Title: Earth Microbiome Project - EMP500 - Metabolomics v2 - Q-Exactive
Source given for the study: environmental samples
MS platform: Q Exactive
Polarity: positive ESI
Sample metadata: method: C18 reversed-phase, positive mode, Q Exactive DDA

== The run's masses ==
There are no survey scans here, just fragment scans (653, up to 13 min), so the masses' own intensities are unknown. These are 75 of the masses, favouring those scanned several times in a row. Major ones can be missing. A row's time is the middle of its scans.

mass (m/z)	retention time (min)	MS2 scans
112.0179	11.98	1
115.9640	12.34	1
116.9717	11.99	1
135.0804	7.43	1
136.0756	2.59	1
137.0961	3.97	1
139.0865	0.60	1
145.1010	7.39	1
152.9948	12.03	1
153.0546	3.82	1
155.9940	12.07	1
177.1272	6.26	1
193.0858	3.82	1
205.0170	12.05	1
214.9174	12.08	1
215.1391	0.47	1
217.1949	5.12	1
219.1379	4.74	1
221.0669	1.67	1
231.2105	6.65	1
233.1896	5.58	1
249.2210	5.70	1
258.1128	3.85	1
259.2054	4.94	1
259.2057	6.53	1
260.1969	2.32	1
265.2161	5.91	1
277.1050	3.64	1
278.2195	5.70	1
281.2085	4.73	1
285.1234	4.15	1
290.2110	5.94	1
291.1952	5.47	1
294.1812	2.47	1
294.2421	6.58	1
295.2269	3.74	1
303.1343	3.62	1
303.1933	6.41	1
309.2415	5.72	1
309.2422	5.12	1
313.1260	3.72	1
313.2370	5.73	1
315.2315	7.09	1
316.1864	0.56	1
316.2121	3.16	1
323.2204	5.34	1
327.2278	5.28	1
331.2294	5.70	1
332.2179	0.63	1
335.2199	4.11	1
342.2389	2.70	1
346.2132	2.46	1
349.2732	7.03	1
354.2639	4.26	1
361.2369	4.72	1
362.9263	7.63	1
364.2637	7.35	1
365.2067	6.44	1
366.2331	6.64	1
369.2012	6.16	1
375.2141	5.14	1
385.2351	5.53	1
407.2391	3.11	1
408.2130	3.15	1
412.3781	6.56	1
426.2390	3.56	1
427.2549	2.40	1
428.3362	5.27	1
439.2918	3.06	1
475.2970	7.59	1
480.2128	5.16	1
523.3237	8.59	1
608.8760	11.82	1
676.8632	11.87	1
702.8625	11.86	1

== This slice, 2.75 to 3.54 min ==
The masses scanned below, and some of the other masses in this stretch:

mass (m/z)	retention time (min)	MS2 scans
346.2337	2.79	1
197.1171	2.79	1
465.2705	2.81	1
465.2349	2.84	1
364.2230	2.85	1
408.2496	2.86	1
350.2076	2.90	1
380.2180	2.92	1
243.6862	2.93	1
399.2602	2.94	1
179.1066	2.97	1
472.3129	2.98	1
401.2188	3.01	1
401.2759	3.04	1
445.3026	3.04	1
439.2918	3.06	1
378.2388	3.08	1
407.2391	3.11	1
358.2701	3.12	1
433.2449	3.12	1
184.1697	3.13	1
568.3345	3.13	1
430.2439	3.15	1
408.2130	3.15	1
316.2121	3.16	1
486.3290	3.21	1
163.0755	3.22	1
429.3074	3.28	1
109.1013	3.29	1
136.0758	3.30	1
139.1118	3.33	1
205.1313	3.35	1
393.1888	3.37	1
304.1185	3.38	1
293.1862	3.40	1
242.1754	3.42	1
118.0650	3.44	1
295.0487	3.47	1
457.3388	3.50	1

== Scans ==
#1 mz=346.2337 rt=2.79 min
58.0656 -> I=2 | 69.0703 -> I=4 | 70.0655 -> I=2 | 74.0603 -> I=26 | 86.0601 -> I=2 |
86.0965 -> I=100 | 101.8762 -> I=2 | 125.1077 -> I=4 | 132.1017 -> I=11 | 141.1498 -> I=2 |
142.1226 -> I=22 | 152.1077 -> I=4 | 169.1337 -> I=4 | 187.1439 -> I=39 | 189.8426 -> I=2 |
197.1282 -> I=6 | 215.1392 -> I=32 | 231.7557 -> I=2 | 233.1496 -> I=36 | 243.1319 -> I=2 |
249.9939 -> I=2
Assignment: Likely formula C16H31N3O5 ([M+H]+, ion C16H32N3O5+).
Ranked candidates for C16H31N3O5 [M+H]+:
Thr-Ile-Ile, CCC(C)C(NC(=O)C(NC(=O)C(N)C(C)O)C(C)CC)C(=O)O: 0.13
Thr-Ile-Leu, CCC(C)C(NC(=O)C(N)C(C)O)C(=O)NC(CC(C)C)C(=O)O: 0.07
Thr-Leu-Ile, CCC(C)C(NC(=O)C(CC(C)C)NC(=O)C(N)C(C)O)C(=O)O: 0.05
other: 0.75
Peaks:
74.0603 = C3H8NO+
86.0965 = C5H12N+
125.1077 = C7H13N2+
132.1017 = C6H14NO2+
142.1226 = C8H16NO+
152.1077 = C9H14NO+
187.1439 = C9H19N2O2+
197.1282 = C10H17N2O2+
215.1392 = C10H19N2O3+
233.1496 = C10H21N2O4+

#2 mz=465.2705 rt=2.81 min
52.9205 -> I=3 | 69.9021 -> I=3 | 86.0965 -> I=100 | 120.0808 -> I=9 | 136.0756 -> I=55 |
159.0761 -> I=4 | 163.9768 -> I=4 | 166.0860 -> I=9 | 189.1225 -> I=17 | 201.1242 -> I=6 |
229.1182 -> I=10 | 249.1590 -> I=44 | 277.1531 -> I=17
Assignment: Tentative composition C23H37N4O6+. Another ion of the same compound would help confirm this.
Peaks:
86.0965 = C5H12N+
120.0808 = C8H10N+
136.0756 = C8H10NO+
159.0761 = C6H11N2O3+
166.0860 = C9H12NO2+
189.1225 = C8H17N2O3+
201.1242 = C9H17N2O3+
229.1182 = C10H17N2O4+
249.1590 = C14H21N2O2+

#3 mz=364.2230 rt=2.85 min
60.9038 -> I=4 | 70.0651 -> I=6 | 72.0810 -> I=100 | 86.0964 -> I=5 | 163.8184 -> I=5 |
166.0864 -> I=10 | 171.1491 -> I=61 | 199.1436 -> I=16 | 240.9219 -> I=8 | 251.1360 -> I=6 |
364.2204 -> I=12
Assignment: Likely Val-Val-Phe, CC(C)C(N)C(=O)NC(C(=O)NC(Cc1ccccc1)C(=O)O)C(C)C or a close isomer (C19H29N3O4, [M+H]+). Class: Polypeptides.
Peaks:
70.0651 = C4H8N+
72.0810 = C4H10N+
86.0964 = C5H12N+
166.0864 = C9H12NO2+
171.1491 = C9H19N2O+
199.1436 = C10H19N2O2+
364.2204 = C19H30N3O4+ (precursor)

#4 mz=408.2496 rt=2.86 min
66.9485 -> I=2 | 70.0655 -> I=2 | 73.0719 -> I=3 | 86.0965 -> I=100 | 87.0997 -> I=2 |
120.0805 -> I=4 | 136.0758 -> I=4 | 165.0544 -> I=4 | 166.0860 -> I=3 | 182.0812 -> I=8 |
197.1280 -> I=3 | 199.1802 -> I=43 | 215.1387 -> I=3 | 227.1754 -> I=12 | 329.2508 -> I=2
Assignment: Likely formula C21H33N3O5 ([M+H]+, ion C21H34N3O5+).
Ranked candidates for C21H33N3O5 [M+H]+:
Leu-Leu-Tyr, CC(C)CC(N)C(=O)NC(CC(C)C)C(=O)NC(Cc1ccc(O)cc1)C(=O)O: 0.16
Ile-Leu-Tyr, CCC(C)C(N)C(=O)NC(CC(C)C)C(=O)NC(Cc1ccc(O)cc1)C(=O)O: 0.09
Leu-Ile-Tyr, CCC(C)C(NC(=O)C(N)CC(C)C)C(=O)NC(Cc1ccc(O)cc1)C(=O)O: 0.06
Ile-Ile-Tyr, CCC(C)C(N)C(=O)NC(C(=O)NC(Cc1ccc(O)cc1)C(=O)O)C(C)CC: 0.04
other: 0.65
Peaks:
86.0965 = C5H12N+
120.0805 = C8H10N+
136.0758 = C8H10NO+
165.0544 = C9H9O3+
182.0812 = C9H12NO3+
199.1802 = C11H23N2O+
227.1754 = C12H23N2O2+

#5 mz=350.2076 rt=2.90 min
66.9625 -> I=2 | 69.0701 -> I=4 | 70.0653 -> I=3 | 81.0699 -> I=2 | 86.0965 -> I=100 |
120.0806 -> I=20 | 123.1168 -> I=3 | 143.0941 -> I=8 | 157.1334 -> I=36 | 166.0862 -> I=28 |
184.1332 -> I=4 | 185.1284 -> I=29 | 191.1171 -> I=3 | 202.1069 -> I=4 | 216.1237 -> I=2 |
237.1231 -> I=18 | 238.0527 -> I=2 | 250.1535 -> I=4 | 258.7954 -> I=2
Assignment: Likely Ile-Ala-Phe, CCC(C)C(N)C(=O)NC(C)C(=O)NC(Cc1ccccc1)C(=O)O or a close isomer (C18H27N3O4, [M+H]+). Class: Polypeptides.
Peaks:
69.0701 = C5H9+
86.0965 = C5H12N+
120.0806 = C8H10N+
157.1334 = C8H17N2O+
166.0862 = C9H12NO2+
184.1332 = C10H18NO2+
185.1284 = C9H17N2O2+
237.1231 = C12H17N2O3+

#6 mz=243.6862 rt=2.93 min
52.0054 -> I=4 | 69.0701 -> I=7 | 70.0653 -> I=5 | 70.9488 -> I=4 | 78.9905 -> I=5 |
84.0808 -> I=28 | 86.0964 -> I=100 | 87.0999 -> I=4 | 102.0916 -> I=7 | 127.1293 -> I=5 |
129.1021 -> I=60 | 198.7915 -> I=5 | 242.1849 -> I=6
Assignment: No confident formula. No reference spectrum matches.

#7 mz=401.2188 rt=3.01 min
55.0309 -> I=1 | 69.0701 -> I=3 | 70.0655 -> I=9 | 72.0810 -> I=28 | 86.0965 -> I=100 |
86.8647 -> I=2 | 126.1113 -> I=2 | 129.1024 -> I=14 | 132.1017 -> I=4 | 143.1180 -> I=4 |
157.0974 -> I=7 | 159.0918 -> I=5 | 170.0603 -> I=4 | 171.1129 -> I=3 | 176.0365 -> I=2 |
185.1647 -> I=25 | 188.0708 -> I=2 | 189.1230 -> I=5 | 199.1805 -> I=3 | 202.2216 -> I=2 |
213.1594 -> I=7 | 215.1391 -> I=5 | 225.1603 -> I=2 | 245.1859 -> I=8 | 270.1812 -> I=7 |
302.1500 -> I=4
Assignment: Small ions: 157.0974 C7H13N2O2+, 129.1024 C6H13N2O+, 86.0965 C5H12N+, 72.0810 C4H10N+, 70.0655 C4H8N+. Often a marker: 86.0965 (leucine or isoleucine immonium); isomers are possible. Tentative formulas, best first: C21H29N4O4+, score 0.11. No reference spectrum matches.

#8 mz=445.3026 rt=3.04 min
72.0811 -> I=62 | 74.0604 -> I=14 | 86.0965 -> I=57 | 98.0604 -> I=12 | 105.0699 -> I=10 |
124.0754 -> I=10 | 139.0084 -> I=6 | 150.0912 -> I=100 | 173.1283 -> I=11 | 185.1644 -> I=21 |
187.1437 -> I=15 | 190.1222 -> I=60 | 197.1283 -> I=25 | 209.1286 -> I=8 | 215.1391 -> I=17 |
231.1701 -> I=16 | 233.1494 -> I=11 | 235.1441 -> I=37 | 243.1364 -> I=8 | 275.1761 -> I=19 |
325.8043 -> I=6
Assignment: Likely formula C21H40N4O6 ([M+H]+, ion C21H41N4O6+). This scan alone may not settle the call.
Peaks:
72.0811 = C4H10N+
74.0604 = C3H8NO+
86.0965 = C5H12N+
98.0604 = C5H8NO+
105.0699 = C8H9+
124.0754 = C7H10NO+
150.0912 = C9H12NO+
173.1283 = C8H17N2O2+
185.1644 = C10H21N2O+
187.1437 = C9H19N2O2+
190.1222 = C12H16NO+
197.1283 = C10H17N2O2+
209.1286 = C11H17N2O2+
215.1391 = C10H19N2O3+
231.1701 = C11H23N2O3+
233.1494 = C10H21N2O4+
235.1441 = C13H19N2O2+

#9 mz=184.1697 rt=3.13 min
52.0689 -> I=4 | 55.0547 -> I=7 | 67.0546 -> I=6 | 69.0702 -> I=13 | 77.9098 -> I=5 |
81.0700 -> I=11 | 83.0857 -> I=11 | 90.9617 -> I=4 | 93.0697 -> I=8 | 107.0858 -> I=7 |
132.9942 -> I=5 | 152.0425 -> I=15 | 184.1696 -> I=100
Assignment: Composition C11H22NO+; not identified further.
Peaks:
55.0547 = C4H7+
67.0546 = C5H7+
69.0702 = C5H9+
81.0700 = C6H9+
83.0857 = C6H11+
93.0697 = C7H9+
107.0858 = C8H11+
184.1696 = C11H22NO+ (precursor)

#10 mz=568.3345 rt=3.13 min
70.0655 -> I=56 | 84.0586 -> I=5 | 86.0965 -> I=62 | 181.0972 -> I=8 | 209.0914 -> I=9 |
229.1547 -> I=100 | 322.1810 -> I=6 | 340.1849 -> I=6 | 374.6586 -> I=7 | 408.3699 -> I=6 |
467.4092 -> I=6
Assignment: Tentatively CCC(C)C(NC(=O)C1CCCN1C(=O)C(N)CCC(=O)O)C(=O)N1CCCC1C(=O)NC(CC(C)C)C(=O)O or a related isomer (C27H45N5O8, [M+H]+).
Peaks:
70.0655 = C4H8N+
86.0965 = C5H12N+
181.0972 = C9H13N2O2+
209.0914 = C10H13N2O3+
229.1547 = C11H21N2O3+

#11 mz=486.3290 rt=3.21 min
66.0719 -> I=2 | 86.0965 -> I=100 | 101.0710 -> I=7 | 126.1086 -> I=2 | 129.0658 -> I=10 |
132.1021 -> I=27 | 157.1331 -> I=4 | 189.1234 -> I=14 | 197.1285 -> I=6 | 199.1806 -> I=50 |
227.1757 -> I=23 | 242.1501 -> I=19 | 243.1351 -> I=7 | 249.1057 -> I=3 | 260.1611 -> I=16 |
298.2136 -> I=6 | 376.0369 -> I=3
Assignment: Likely formula C23H43N5O6 ([M+H]+, ion C23H44N5O6+).
Peaks:
86.0965 = C5H12N+
101.0710 = C4H9N2O+
129.0658 = C5H9N2O2+
132.1021 = C6H14NO2+
157.1331 = C8H17N2O+
189.1234 = C8H17N2O3+
197.1285 = C10H17N2O2+
199.1806 = C11H23N2O+
227.1757 = C12H23N2O2+
242.1501 = C11H20N3O3+
260.1611 = C11H22N3O4+

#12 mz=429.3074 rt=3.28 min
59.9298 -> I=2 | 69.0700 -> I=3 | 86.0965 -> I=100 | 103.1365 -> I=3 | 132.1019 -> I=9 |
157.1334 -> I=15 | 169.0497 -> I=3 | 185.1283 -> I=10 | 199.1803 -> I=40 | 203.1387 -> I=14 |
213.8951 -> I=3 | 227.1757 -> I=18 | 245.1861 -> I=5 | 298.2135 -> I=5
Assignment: Likely formula C21H40N4O5 ([M+H]+, ion C21H41N4O5+). Class: Polypeptides.
Peaks:
86.0965 = C5H12N+
132.1019 = C6H14NO2+
157.1334 = C8H17N2O+
185.1283 = C9H17N2O2+
199.1803 = C11H23N2O+
203.1387 = C9H19N2O3+
227.1757 = C12H23N2O2+
245.1861 = C12H25N2O3+

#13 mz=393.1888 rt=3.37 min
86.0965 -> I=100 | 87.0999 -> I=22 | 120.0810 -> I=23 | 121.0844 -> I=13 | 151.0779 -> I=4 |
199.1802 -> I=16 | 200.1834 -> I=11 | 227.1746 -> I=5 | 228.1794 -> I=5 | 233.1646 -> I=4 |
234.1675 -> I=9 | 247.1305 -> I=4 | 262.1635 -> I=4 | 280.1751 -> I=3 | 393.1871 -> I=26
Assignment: Small ions: 120.0810 C8H10N+, 86.0965 C5H12N+. Often a marker: 120.0810 (phenylalanine immonium), 86.0965 (leucine or isoleucine immonium); isomers are possible. No confident formula. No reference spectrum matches.

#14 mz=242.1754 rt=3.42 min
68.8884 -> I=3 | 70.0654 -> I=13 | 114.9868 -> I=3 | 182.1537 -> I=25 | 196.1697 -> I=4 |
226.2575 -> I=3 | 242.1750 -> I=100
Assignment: Composition C13H24NO3+; not identified further.
Peaks:
70.0654 = C4H8N+
182.1537 = C11H20NO+ loss of C2H4O2
196.1697 = C12H22NO+ loss of CH2O2
242.1750 = C13H24NO3+ (precursor)

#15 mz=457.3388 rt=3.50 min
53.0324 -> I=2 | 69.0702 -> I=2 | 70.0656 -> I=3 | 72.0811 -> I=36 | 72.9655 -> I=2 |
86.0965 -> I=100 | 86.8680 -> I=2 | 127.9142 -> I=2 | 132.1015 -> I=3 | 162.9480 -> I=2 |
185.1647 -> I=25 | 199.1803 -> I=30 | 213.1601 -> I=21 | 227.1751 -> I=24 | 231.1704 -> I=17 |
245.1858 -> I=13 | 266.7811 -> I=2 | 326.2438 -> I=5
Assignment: Likely formula C23H44N4O5 ([M+H]+, ion C23H45N4O5+).
Peaks:
72.0811 = C4H10N+
86.0965 = C5H12N+
185.1647 = C10H21N2O+
199.1803 = C11H23N2O+
213.1601 = C11H21N2O2+
227.1751 = C12H23N2O2+
231.1704 = C11H23N2O3+
245.1858 = C12H25N2O3+
326.2438 = C17H32N3O3+

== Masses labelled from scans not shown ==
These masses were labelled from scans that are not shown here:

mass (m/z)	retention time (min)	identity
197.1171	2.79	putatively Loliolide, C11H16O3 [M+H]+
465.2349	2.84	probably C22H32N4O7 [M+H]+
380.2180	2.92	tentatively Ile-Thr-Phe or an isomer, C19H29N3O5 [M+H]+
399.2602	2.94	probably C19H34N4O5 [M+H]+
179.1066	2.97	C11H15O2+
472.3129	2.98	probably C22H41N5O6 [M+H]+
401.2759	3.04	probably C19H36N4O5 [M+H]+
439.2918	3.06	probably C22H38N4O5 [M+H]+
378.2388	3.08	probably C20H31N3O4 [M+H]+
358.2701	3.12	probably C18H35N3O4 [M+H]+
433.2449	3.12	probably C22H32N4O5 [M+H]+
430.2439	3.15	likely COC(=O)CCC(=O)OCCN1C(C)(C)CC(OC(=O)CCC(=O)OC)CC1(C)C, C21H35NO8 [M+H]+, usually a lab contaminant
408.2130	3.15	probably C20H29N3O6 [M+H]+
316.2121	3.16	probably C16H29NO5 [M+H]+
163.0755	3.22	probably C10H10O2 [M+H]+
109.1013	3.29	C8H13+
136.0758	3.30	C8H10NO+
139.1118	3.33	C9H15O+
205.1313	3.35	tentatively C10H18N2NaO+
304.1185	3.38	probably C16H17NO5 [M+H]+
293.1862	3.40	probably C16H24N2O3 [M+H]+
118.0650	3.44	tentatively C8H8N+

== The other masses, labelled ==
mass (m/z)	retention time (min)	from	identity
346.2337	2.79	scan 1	probably C16H31N3O5 [M+H]+
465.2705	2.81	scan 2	tentatively C23H37N4O6+
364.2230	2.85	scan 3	likely Val-Val-Phe or an isomer, C19H29N3O4 [M+H]+
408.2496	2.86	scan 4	probably C21H33N3O5 [M+H]+
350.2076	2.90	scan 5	likely Ile-Ala-Phe or an isomer, C18H27N3O4 [M+H]+
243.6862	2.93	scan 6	unknown
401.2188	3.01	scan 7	unknown
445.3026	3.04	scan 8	probably C21H40N4O6 [M+H]+
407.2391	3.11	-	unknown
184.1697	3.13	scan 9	C11H22NO+
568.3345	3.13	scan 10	tentatively CCC(C)C(NC(=O)C1CCCN1C(=O)C(N)CCC(=O)O)C(=O)N1CCCC1C(=O)NC(CC(C)C)C(=O)O or an isomer, C27H45N5O8 [M+H]+
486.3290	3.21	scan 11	probably C23H43N5O6 [M+H]+
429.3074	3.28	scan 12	probably C21H40N4O5 [M+H]+
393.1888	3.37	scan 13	unknown
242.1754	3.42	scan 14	C13H24NO3+
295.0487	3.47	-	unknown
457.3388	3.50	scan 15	probably C23H44N4O5 [M+H]+